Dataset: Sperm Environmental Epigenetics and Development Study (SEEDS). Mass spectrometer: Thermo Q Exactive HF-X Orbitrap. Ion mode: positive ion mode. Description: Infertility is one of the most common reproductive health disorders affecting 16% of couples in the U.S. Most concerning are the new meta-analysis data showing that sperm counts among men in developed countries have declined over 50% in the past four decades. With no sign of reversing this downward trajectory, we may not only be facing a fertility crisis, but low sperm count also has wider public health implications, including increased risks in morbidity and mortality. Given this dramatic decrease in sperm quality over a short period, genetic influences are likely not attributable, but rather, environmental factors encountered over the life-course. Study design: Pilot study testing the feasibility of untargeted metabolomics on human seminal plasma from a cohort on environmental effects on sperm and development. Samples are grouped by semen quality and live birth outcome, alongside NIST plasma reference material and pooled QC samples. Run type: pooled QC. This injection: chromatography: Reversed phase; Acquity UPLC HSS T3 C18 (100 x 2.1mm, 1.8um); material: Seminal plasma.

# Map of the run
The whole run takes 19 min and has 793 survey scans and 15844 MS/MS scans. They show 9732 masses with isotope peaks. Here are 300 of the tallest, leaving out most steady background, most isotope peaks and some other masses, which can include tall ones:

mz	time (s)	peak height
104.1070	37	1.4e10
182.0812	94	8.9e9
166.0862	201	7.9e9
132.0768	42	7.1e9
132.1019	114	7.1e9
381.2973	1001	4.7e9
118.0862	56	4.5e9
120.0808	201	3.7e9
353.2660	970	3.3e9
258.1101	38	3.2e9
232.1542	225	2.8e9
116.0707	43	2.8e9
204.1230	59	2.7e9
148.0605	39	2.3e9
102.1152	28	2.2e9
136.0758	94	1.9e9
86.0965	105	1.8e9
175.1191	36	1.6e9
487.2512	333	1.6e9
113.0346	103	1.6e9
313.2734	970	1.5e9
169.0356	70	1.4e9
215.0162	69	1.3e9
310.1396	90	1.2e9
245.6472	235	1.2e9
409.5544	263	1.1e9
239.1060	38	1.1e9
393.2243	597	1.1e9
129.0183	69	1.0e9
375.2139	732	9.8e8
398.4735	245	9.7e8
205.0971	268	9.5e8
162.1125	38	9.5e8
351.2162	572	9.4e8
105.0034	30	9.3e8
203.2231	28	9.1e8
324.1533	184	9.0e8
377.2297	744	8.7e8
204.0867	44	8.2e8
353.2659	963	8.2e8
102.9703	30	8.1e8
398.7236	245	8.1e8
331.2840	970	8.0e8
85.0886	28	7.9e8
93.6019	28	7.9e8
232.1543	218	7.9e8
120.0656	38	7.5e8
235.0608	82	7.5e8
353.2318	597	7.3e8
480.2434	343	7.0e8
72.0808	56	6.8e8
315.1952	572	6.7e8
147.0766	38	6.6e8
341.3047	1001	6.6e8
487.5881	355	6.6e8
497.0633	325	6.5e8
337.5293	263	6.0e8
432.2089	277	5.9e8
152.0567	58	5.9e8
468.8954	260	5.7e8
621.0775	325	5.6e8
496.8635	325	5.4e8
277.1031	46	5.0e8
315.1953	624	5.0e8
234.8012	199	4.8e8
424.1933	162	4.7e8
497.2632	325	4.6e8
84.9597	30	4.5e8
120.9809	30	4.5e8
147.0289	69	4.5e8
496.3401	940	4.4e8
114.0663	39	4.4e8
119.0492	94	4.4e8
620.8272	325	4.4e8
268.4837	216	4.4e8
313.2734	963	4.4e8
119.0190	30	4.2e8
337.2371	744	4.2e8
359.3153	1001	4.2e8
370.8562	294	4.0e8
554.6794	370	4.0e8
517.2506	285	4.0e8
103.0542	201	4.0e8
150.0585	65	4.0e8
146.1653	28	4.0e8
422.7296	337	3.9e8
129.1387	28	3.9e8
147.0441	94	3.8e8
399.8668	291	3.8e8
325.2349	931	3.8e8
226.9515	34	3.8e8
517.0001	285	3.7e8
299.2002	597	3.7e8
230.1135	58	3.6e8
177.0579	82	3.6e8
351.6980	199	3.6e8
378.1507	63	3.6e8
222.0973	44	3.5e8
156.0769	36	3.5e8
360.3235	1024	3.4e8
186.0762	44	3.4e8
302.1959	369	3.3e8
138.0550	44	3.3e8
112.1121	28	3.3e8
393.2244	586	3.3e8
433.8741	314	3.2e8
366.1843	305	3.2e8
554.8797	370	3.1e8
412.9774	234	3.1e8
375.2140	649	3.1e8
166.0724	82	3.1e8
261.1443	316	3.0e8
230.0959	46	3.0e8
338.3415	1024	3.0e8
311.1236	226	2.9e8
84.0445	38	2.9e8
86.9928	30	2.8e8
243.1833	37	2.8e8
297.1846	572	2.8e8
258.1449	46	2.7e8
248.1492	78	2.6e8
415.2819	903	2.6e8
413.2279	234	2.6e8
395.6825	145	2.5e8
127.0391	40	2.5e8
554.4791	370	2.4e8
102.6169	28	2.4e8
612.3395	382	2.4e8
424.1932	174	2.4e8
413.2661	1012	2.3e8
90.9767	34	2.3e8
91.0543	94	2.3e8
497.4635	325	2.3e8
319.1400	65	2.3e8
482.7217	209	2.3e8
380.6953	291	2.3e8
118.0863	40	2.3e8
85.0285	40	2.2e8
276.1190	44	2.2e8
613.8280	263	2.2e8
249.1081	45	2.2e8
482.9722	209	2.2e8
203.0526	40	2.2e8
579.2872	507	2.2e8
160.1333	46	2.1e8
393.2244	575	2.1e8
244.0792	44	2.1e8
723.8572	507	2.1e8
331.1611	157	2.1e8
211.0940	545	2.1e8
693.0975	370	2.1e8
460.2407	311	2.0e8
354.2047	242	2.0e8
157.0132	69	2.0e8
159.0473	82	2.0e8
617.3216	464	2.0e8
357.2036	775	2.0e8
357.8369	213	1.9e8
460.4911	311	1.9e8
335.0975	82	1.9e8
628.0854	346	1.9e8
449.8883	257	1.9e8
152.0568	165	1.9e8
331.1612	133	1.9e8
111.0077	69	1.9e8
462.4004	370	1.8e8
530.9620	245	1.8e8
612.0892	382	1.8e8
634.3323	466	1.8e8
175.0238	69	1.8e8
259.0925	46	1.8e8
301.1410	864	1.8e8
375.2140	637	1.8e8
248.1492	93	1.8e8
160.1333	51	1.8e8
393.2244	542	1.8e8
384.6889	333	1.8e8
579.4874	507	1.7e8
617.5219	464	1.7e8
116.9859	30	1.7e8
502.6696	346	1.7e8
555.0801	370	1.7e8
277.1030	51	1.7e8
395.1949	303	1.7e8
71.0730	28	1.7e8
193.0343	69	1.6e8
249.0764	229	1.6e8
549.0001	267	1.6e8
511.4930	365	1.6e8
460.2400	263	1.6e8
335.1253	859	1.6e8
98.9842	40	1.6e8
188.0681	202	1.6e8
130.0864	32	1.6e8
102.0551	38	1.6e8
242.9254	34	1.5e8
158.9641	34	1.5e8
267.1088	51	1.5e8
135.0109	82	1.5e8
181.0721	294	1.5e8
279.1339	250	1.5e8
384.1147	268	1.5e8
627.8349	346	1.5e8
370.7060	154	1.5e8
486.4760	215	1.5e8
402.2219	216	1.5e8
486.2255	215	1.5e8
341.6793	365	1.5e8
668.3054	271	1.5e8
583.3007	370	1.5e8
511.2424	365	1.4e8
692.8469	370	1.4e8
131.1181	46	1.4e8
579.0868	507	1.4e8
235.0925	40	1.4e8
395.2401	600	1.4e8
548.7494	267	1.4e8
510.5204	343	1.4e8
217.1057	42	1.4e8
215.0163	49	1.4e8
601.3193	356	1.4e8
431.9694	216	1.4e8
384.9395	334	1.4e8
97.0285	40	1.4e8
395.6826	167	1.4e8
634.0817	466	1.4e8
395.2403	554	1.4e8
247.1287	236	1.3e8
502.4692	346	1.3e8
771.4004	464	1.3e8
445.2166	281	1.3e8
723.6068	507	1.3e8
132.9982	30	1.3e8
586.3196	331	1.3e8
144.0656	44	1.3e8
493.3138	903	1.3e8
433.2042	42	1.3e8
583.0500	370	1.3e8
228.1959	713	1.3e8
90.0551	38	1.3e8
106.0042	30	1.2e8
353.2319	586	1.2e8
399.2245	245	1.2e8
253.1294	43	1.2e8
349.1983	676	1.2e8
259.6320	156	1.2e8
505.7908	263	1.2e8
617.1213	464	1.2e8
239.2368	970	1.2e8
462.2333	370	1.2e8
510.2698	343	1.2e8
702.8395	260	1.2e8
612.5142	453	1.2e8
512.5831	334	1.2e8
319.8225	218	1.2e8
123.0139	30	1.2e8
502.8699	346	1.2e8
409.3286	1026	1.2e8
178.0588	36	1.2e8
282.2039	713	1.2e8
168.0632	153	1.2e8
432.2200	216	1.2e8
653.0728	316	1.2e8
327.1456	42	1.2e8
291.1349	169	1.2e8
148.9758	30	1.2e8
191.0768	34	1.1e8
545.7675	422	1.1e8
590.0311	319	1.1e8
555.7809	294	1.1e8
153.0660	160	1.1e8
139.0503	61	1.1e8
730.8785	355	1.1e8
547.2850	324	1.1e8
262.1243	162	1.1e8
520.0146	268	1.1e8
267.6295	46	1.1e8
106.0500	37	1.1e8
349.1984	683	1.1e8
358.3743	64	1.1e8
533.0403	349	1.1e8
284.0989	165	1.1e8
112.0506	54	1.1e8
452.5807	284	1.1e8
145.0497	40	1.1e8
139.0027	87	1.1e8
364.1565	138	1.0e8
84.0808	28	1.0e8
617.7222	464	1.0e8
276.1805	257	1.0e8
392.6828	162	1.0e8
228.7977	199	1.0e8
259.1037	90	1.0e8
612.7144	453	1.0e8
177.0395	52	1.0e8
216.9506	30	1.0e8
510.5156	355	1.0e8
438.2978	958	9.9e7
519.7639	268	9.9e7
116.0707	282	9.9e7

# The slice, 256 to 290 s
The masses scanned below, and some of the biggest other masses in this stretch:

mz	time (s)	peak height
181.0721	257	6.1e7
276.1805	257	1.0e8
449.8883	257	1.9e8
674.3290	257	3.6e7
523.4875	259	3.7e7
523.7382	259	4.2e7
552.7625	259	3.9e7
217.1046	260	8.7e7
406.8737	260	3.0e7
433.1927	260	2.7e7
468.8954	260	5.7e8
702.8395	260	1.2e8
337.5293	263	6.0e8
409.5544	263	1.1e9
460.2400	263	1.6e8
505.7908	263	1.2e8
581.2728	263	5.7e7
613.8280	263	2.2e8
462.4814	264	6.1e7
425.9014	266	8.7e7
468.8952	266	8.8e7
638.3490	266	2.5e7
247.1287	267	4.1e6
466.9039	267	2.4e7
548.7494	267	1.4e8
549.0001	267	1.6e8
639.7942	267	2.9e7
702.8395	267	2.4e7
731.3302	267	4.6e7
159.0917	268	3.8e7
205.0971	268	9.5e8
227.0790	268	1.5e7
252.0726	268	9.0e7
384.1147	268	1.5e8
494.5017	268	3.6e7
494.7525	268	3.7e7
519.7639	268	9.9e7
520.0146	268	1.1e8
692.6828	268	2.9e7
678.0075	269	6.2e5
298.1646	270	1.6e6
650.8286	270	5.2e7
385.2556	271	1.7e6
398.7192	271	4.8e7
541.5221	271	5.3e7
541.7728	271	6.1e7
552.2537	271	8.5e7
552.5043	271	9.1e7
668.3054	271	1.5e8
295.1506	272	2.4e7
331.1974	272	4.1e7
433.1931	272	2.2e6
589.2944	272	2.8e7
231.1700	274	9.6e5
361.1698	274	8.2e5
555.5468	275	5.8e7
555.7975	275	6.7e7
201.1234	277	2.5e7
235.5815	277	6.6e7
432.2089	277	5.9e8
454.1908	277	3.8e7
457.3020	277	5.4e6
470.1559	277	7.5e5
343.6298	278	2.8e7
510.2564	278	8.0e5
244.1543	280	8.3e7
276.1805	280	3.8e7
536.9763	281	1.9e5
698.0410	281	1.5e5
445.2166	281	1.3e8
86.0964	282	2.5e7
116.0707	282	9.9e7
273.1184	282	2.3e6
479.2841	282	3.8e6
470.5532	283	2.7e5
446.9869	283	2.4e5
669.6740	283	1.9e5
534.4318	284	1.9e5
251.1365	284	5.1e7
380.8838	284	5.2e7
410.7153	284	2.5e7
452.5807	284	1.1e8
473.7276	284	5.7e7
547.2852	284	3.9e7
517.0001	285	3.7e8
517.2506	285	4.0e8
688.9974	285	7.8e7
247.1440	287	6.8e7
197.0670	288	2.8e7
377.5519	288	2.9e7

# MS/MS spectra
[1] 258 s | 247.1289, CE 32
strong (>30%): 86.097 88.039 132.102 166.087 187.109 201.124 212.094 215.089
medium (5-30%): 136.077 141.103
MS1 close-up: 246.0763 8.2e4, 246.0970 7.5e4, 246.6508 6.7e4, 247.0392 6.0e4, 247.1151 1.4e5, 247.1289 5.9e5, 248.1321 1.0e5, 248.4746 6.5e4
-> Neutral losses: CH2O2 to 201.124, C2H4O2 to 187.109. Peaks explained: 201.124 C9H17N2O3+, 187.109 C8H15N2O3+, 166.087 C9H12NO2+, 132.102 C6H14NO2+, 88.039 C3H6NO2+, 86.097 C5H12N+. Ion C10H19N2O5+, likely [M+H]+ of C10H18N2O5; structure open. (p = 0.96) Likely class: Carboxylic acids and derivatives.

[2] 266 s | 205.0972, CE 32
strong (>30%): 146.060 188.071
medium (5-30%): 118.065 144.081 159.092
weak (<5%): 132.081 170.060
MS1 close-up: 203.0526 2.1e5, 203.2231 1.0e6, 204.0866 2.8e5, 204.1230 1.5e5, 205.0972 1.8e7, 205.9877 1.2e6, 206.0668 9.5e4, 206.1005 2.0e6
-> Peaks explained: 188.071 C11H10NO2+, 159.092 C10H11N2+, 146.060 C9H8NO+, 144.081 C10H10N+. [M+H]+ of Tryptophan (C11H12N2O2); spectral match. O=C(O)C(N)Cc1c[nH]c2ccccc12 Ambiguous: O=C(O)CNCc1c[nH]c2ccccc12 fits too. (Organoheterocyclic compounds > Indoles and derivatives)

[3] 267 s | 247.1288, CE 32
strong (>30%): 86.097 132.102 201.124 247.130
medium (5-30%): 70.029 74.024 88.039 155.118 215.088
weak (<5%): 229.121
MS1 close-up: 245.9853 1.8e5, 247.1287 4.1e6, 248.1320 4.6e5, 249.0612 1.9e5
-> Fragment formulas: 201.124 C9H17N2O3+, 155.118 C8H15N2O+, 132.102 C6H14NO2+, 86.097 C5H12N+, 74.024 C2H4NO2+, 70.029 C3H4NO+. Composition C10H19N2O5+; not identified further. (p = 1.00)

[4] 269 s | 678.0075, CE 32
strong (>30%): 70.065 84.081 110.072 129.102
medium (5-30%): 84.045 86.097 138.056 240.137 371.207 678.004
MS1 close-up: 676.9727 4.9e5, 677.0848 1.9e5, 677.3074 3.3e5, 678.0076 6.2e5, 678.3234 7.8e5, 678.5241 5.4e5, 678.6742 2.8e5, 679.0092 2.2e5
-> Small ions: 129.102 C6H13N2O+, 110.072 C5H8N3+, 84.081 C5H10N+, 84.045 C4H6NO+, 70.065 C4H8N+. The spectrum may be mixed.

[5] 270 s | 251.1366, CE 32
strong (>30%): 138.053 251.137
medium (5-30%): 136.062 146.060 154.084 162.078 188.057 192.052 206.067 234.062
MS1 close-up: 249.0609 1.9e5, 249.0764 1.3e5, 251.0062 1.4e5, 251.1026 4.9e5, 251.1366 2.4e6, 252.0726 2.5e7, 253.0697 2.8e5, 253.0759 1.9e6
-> Ion C11H20N2NaO3+, likely [M+Na]+ of C11H20N2O3; structure open. (p = 0.92). Likely class: Carboxylic acids and derivatives. A better scan would help confirm this.
Chance of each structure for C11H20N2O3 [M+Na]+:
- Leucylproline, CC(C)CC(N)C(=O)N1CCCC1C(=O)O: 0.09
- H-Ile-Pro-OH, CCC(C)C(N)C(=O)N1CCCC1C(=O)O: 0.08
- Pro-ile, CCC(C)C(NC(=O)C1CCCN1)C(=O)O: 0.06
- none of these: 0.77

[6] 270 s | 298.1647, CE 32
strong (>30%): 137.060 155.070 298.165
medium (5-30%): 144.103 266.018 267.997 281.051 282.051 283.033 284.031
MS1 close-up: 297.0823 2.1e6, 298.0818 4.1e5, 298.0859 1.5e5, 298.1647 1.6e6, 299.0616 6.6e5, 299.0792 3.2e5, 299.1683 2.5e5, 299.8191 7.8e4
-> Composition C15H24NO5+; not identified further. A better scan would help confirm this. (p = 0.97)

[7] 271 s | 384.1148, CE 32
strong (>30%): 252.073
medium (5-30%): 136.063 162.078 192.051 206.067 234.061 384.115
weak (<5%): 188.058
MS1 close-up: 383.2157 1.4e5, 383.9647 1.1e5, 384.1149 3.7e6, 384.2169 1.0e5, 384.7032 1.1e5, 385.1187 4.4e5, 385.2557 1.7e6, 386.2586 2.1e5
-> The precursor loses C5H8O4 (an anhydropentose) to 252.073. Putatively S-N6-succinyladenosine (C14H17N5O8, [M+H]+): O=C(O)CC(Nc1ncnc2c1ncn2C1OC(CO)C(O)C1O)C(=O)O. Compound class: Purine nucleosides.

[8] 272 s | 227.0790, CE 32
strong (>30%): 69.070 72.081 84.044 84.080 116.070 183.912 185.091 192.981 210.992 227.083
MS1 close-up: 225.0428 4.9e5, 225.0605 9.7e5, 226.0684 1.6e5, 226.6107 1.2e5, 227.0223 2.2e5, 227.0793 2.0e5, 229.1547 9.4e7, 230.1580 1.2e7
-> Elutes with scan 2, and the two masses fit one molecule, C11H12N2O2, as [M+H]+ there and [M+Na]+ here. So this ion is probably C11H12N2NaO2+.

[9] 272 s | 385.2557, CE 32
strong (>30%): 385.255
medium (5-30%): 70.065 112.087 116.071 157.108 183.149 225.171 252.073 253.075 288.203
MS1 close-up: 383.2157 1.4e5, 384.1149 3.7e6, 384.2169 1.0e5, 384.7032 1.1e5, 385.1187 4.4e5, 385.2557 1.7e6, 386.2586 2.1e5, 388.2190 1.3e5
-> Assigned product ions: 225.171 C11H21N4O+, 157.108 C6H13N4O+, 112.087 C5H10N3+, 70.065 C4H8N+. Ion C17H33N6O4+, likely [M+H]+ of C17H32N6O4; structure open. (p = 0.99). Likely class: Carboxylic acids and derivatives.
Chance of each structure for C17H32N6O4 [M+H]+:
- Arg-Ile-Pro, CCC(C)C(NC(=O)C(N)CCCN=C(N)N)C(=O)N1CCCC1C(=O)O: 0.11
- none of these: 0.89

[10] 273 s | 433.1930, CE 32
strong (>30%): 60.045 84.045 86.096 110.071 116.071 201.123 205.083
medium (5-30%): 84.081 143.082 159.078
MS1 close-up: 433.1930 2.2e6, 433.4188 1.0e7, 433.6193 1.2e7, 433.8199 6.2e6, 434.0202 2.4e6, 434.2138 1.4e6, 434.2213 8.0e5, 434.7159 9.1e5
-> Assigned product ions: 201.123 C9H17N2O3+, 86.096 C5H12N+. Ion C17H29N4O9+, likely [M+H]+ of C17H28N4O9; structure open. (p = 0.93) Likely class: Polypeptides.

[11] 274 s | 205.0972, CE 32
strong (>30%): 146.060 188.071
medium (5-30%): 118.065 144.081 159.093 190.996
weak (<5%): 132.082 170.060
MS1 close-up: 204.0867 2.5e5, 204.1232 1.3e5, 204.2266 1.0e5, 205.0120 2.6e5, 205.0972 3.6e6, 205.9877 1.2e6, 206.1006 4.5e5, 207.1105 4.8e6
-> Neutral formula C11H12N2O2 ([M+H]+); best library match Tryptophan, SMILES NC(Cc1c[nH]c2ccccc12)C(=O)O. The spectrum does not separate it from O=C(O)CNCc1c[nH]c2ccccc12. Class: Organoheterocyclic compounds > Indoles and derivatives.

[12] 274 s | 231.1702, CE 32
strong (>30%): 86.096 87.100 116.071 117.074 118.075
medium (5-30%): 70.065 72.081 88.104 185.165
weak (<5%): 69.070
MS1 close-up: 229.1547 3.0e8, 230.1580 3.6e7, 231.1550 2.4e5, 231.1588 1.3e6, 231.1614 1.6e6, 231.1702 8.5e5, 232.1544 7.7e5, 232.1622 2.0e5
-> Small ions: 116.071 C5H10NO2+, 86.096 C5H12N+, 72.081 C4H10N+, 70.065 C4H8N+. The spectrum may be mixed.

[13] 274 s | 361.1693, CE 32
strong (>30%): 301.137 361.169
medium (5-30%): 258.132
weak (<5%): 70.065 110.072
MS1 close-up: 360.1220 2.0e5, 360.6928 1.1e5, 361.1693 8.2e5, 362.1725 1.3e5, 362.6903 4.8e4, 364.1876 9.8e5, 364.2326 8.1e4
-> Ranked ion formulas (unconfirmed): C18H25N4O2S+ 0.58. If right, neutral C18H24N4O2S, [M+H]+. Under C18H25N4O2S+: fragment formulas: 301.137 C17H21N2OS+, 258.132 C16H20NS+, 70.065 C4H8N+.

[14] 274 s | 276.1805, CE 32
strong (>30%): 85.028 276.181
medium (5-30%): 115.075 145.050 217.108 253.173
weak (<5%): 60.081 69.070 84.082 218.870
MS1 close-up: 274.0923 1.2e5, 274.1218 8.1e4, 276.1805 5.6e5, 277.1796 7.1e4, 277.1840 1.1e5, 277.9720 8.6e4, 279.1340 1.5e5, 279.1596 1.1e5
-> Peaks explained: 217.108 C10H17O5+, 115.075 C6H11O2+, 85.028 C4H5O2+. [M+H]+ of CAR 6:0;O, C13H25NO5 (rule-based lipid annotation).

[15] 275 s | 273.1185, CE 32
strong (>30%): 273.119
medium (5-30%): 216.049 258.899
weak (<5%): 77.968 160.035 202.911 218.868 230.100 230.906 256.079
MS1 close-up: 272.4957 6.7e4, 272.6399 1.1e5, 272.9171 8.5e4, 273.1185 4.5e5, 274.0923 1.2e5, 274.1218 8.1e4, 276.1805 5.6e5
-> Appears at about the same time as scan 5, and the two masses fit one molecule, C11H20N2O3, as [M+Na]+ there and [M+2Na-H]+ here. Going by this scan only: No annotation.

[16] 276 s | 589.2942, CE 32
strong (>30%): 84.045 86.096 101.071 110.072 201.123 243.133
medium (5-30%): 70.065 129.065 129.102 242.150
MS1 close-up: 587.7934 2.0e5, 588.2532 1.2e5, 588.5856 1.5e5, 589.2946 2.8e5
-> Fragment formulas: 201.123 C9H17N2O3+, 110.072 C5H8N3+, 86.096 C5H12N+, 84.045 C4H6NO+. Ion C23H41N8O10+, likely [M+H]+ of C23H40N8O10; structure open. (p = 0.96)

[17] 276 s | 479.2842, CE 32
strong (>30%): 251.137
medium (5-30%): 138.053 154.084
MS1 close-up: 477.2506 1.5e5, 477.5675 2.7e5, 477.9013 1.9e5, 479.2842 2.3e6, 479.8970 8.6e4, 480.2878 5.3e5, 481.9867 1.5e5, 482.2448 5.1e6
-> Elutes with scan 5, and the two masses fit one molecule, C11H20N2O3, as [M+Na]+ there and [2M+Na]+ here. That would make the ion C22H40N4NaO6+.

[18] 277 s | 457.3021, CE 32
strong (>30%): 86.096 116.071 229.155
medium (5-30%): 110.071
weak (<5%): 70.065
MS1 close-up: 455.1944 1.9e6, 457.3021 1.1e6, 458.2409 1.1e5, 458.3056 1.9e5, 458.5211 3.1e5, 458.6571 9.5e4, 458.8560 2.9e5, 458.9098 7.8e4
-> Assigned product ions: 229.155 C11H21N2O3+, 116.071 C5H10NO2+, 110.071 C5H8N3+, 86.096 C5H12N+. Composition C22H41N4O6+; not identified further. (p = 0.99) Likely class: Carboxylic acids and derivatives.

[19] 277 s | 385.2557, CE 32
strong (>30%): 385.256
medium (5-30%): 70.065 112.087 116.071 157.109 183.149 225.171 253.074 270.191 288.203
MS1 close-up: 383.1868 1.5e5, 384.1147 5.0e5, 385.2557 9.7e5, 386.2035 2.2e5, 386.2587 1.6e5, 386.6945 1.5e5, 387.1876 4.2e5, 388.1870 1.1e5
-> Assigned ions: 225.171 C11H21N4O+, 157.109 C6H13N4O+, 112.087 C5H10N3+, 70.065 C4H8N+. Ion C17H33N6O4+, likely [M+H]+ of C17H32N6O4; structure open. (p = 0.99). Likely class: Carboxylic acids and derivatives.
Chance of each structure for C17H32N6O4 [M+H]+:
- Arg-Ile-Pro, CCC(C)C(NC(=O)C(N)CCCN=C(N)N)C(=O)N1CCCC1C(=O)O: 0.11
- none of these: 0.89

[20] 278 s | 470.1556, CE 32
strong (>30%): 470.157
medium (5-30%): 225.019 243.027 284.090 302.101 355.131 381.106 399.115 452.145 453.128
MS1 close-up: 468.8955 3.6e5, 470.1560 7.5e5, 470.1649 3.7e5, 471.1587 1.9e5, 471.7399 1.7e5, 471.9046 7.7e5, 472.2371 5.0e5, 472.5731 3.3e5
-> Neutral losses: H2O to 452.145.

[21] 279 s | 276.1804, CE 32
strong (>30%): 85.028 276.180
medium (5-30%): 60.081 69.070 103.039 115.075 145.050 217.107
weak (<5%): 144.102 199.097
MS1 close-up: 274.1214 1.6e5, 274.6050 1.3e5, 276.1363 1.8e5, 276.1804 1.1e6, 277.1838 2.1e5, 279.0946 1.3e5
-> Peaks explained: 217.107 C10H17O5+, 145.050 C6H9O4+, 85.028 C4H5O2+, 60.081 C3H10N+. Lipid: CAR 6:0;O (C13H25NO5, [M+H]+).

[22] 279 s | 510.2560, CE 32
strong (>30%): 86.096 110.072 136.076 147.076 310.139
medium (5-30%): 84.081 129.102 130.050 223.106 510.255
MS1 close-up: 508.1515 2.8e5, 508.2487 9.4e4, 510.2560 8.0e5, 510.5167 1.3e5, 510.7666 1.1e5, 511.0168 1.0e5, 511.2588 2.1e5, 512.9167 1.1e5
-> Assigned ions: 310.139 C14H20N3O5+, 147.076 C5H11N2O3+, 136.076 C8H10NO+. Ion C23H36N5O8+, likely [M+H]+ of C23H35N5O8; structure open. (p = 0.99). Likely class: Polypeptides.
Chance of each structure for C23H35N5O8 [M+H]+:
- CCC(C)C(N)C(=O)NC(CO)C(=O)NC(Cc1ccc(O)cc1)C(=O)NC(CCC(N)=O)C(=O)O (in silico): 0.13
- none of these: 0.87

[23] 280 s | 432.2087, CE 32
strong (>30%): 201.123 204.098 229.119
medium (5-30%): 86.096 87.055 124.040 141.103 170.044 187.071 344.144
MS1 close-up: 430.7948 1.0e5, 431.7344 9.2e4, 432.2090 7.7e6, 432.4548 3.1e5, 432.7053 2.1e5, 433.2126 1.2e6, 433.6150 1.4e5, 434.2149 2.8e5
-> Fragment formulas: 229.119 C10H17N2O4+, 204.098 C7H14N3O4+, 201.123 C9H17N2O3+, 187.071 C7H11N2O4+, 87.055 C3H7N2O+, 86.096 C5H12N+. Ion C17H30N5O8+, likely [M+H]+ of C17H29N5O8; structure open. (p = 1.00) Likely class: Polypeptides.

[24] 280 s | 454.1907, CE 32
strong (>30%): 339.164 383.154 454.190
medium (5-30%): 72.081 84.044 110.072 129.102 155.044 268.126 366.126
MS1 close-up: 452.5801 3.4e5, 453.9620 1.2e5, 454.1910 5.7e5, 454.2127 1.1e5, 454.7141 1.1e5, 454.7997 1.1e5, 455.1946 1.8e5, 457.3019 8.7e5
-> Elutes with scan 23, and the two masses fit one molecule, C17H29N5O8, as [M+H]+ there and [M+Na]+ here. The ion is then C17H29N5NaO8+.

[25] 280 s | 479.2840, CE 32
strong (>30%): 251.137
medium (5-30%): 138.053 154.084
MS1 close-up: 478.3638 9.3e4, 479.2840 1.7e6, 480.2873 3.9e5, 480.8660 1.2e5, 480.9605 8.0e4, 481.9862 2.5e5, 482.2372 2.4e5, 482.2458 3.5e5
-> Comes out with scan 5, and together they fit one molecule, C11H20N2O3, as [M+Na]+ there and [2M+Na]+ here. The ion is then C22H40N4NaO6+.

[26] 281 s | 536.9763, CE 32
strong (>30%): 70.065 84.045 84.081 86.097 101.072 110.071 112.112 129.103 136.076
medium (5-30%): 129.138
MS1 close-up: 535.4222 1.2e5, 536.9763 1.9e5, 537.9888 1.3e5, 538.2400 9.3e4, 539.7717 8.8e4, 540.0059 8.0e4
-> Small ions: 112.112 C7H14N+, 110.071 C5H8N3+, 84.081 C5H10N+, 84.045 C4H6NO+, 70.065 C4H8N+.

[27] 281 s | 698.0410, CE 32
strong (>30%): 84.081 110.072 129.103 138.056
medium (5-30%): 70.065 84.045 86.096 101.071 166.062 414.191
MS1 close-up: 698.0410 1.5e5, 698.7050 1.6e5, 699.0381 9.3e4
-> Small ions: 129.103 C6H13N2O+, 110.072 C5H8N3+, 86.096 C5H12N+, 84.081 C5H10N+, 70.065 C4H8N+. The spectrum may be mixed.

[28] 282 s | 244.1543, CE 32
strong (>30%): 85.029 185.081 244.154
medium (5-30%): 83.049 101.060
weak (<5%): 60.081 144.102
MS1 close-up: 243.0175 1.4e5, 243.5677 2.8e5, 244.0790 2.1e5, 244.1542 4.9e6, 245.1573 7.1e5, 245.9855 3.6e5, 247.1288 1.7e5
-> Fragments: 185.081 C9H13O4+, 85.029 C4H5O2+, 83.049 C5H7O+. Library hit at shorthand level: CAR 5:1 | C12H22NO4 | [M]+. Belongs to acylcarnitine.

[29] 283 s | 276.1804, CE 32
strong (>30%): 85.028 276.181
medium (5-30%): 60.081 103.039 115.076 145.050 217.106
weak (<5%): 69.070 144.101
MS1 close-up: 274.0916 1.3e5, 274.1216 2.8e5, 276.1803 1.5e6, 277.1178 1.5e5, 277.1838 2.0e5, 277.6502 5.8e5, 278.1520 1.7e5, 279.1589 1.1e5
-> Fragments are those of a acylcarnitine. Mass fits CAR 6:0;O, C13H25NO5, as [M+H]+.

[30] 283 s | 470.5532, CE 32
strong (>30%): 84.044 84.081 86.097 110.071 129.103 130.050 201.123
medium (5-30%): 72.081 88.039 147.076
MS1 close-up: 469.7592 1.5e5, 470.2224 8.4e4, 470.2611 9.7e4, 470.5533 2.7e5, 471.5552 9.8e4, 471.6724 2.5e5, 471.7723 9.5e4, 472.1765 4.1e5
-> Small ions: 129.103 C6H13N2O+, 110.071 C5H8N3+, 86.097 C5H12N+, 84.081 C5H10N+, 84.044 C4H6NO+.

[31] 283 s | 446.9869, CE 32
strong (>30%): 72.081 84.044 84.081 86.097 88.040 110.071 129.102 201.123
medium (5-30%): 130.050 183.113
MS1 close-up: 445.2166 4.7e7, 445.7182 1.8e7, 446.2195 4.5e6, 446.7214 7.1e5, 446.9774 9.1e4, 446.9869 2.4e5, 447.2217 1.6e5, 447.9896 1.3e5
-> Small ions: 129.102 C6H13N2O+, 110.071 C5H8N3+, 86.097 C5H12N+, 84.081 C5H10N+, 72.081 C4H10N+. The spectrum may be mixed.

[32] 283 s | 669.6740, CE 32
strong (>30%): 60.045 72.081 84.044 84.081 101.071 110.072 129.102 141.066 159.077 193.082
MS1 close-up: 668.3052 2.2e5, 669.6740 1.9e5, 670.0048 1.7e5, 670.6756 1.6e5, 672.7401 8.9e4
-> Small ions: 159.077 C6H11N2O3+, 129.102 C6H13N2O+, 110.072 C5H8N3+, 84.081 C5H10N+, 72.081 C4H10N+.

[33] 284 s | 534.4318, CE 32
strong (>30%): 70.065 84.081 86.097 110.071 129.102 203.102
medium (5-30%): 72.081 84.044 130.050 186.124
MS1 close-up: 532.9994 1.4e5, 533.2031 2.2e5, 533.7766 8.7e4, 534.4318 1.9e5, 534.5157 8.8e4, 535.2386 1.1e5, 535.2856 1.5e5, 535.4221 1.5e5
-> Small ions: 129.102 C6H13N2O+, 110.071 C5H8N3+, 86.097 C5H12N+, 84.081 C5H10N+, 70.065 C4H8N+.

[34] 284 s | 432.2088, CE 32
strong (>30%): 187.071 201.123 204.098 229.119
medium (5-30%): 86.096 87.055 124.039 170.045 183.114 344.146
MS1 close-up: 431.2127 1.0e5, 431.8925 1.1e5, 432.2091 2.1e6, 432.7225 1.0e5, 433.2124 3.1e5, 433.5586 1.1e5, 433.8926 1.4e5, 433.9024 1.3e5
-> Fragments: 229.119 C10H17N2O4+, 204.098 C7H14N3O4+, 201.123 C9H17N2O3+. Ion C17H30N5O8+, likely [M+H]+ of C17H29N5O8; structure open. (p = 1.00) Likely class: Polypeptides.

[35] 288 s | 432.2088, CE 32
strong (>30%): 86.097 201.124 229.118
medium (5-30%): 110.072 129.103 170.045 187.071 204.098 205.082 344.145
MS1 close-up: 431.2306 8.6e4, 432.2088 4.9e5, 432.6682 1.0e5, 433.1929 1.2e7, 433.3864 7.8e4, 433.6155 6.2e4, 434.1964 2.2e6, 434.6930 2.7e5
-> Assigned product ions: 229.118 C10H17N2O4+, 201.124 C9H17N2O3+. Ion C17H30N5O8+, likely [M+H]+ of C17H29N5O8; structure open. (p = 0.97) Likely class: Polypeptides.

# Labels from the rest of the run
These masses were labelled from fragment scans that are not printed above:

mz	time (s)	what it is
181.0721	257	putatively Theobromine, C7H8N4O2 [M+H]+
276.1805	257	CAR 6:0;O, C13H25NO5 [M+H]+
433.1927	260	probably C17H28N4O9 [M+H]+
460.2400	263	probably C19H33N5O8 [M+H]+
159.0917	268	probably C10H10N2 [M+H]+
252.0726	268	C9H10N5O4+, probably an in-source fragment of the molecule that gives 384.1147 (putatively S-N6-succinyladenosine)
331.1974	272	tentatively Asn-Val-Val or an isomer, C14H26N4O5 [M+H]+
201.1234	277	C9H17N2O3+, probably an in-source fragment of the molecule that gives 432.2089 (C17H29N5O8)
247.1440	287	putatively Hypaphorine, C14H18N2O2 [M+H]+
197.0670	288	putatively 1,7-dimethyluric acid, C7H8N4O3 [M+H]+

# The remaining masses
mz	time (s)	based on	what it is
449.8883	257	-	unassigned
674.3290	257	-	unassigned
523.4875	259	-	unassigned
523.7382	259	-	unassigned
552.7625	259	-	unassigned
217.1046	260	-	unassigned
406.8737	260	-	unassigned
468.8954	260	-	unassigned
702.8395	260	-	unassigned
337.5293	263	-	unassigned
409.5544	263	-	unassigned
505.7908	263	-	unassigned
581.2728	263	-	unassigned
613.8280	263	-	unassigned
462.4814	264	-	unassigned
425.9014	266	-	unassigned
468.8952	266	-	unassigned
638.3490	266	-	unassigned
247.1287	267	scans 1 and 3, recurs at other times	probably C10H18N2O5 [M+H]+ (perhaps background, or a peak's tail)
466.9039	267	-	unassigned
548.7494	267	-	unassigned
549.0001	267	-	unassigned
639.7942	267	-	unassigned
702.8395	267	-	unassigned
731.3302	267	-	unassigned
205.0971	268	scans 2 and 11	putatively Tryptophan or an isomer, C11H12N2O2 [M+H]+
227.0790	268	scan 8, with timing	probably [M+Na]+ of the molecule that gives 205.0971 (putatively Tryptophan or an isomer)
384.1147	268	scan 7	putatively S-N6-succinyladenosine, C14H17N5O8 [M+H]+
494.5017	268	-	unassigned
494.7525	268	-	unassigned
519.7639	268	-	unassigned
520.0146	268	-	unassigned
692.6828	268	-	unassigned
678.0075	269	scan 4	unassigned
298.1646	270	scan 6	probably C15H24NO5+
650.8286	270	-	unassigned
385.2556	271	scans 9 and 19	probably C17H32N6O4 [M+H]+
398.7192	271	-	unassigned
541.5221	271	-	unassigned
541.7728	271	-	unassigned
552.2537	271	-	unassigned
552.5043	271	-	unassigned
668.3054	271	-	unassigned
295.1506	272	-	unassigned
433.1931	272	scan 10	probably C17H28N4O9 [M+H]+
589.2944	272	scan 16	probably C23H40N8O10 [M+H]+
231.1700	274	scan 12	unassigned
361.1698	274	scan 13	unassigned
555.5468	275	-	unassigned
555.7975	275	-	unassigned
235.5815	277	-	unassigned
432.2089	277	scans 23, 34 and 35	probably C17H29N5O8 [M+H]+
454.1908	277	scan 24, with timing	probably [M+Na]+ of the molecule that gives 432.2089 (C17H29N5O8)
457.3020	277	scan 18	C22H41N4O6+
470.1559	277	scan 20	unassigned
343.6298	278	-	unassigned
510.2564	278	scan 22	probably C23H35N5O8 [M+H]+
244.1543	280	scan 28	putatively CAR 5:1, C12H22NO4 [M]+
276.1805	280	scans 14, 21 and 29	CAR 6:0;O, C13H25NO5 [M+H]+
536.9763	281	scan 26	unassigned
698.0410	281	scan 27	unassigned
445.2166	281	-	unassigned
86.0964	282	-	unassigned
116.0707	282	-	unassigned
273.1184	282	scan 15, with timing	probably [M+2Na-H]+ of the molecule that gives 251.1365 (C11H20N2O3)
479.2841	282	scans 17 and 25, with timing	probably [2M+Na]+ of the molecule that gives 251.1365 (C11H20N2O3)
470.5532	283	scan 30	unassigned
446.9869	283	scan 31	unassigned
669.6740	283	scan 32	unassigned
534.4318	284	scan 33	unassigned
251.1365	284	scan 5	probably C11H20N2O3 [M+Na]+
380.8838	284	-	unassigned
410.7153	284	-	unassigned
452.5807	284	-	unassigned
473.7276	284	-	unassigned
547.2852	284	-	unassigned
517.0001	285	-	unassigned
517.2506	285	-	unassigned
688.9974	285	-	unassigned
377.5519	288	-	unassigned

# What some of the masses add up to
- At 268 s, 2 masses probably come from one molecule, putatively Tryptophan or an isomer (C11H12N2O2): 205.0971 [M+H]+ and 227.0790 [M+Na]+.
- At 268 s, 2 masses probably come from one molecule, putatively S-N6-succinyladenosine (C14H17N5O8): 384.1147 [M+H]+ and 252.0726 fragment.
- At 277 s, 3 masses probably come from one molecule, C17H29N5O8: 432.2089 [M+H]+, 454.1908 [M+Na]+ and 201.1234 fragment.
- At 284 s, 3 masses probably come from one molecule, C11H20N2O3: 251.1365 [M+Na]+, 273.1184 [M+2Na-H]+ and 479.2841 [2M+Na]+.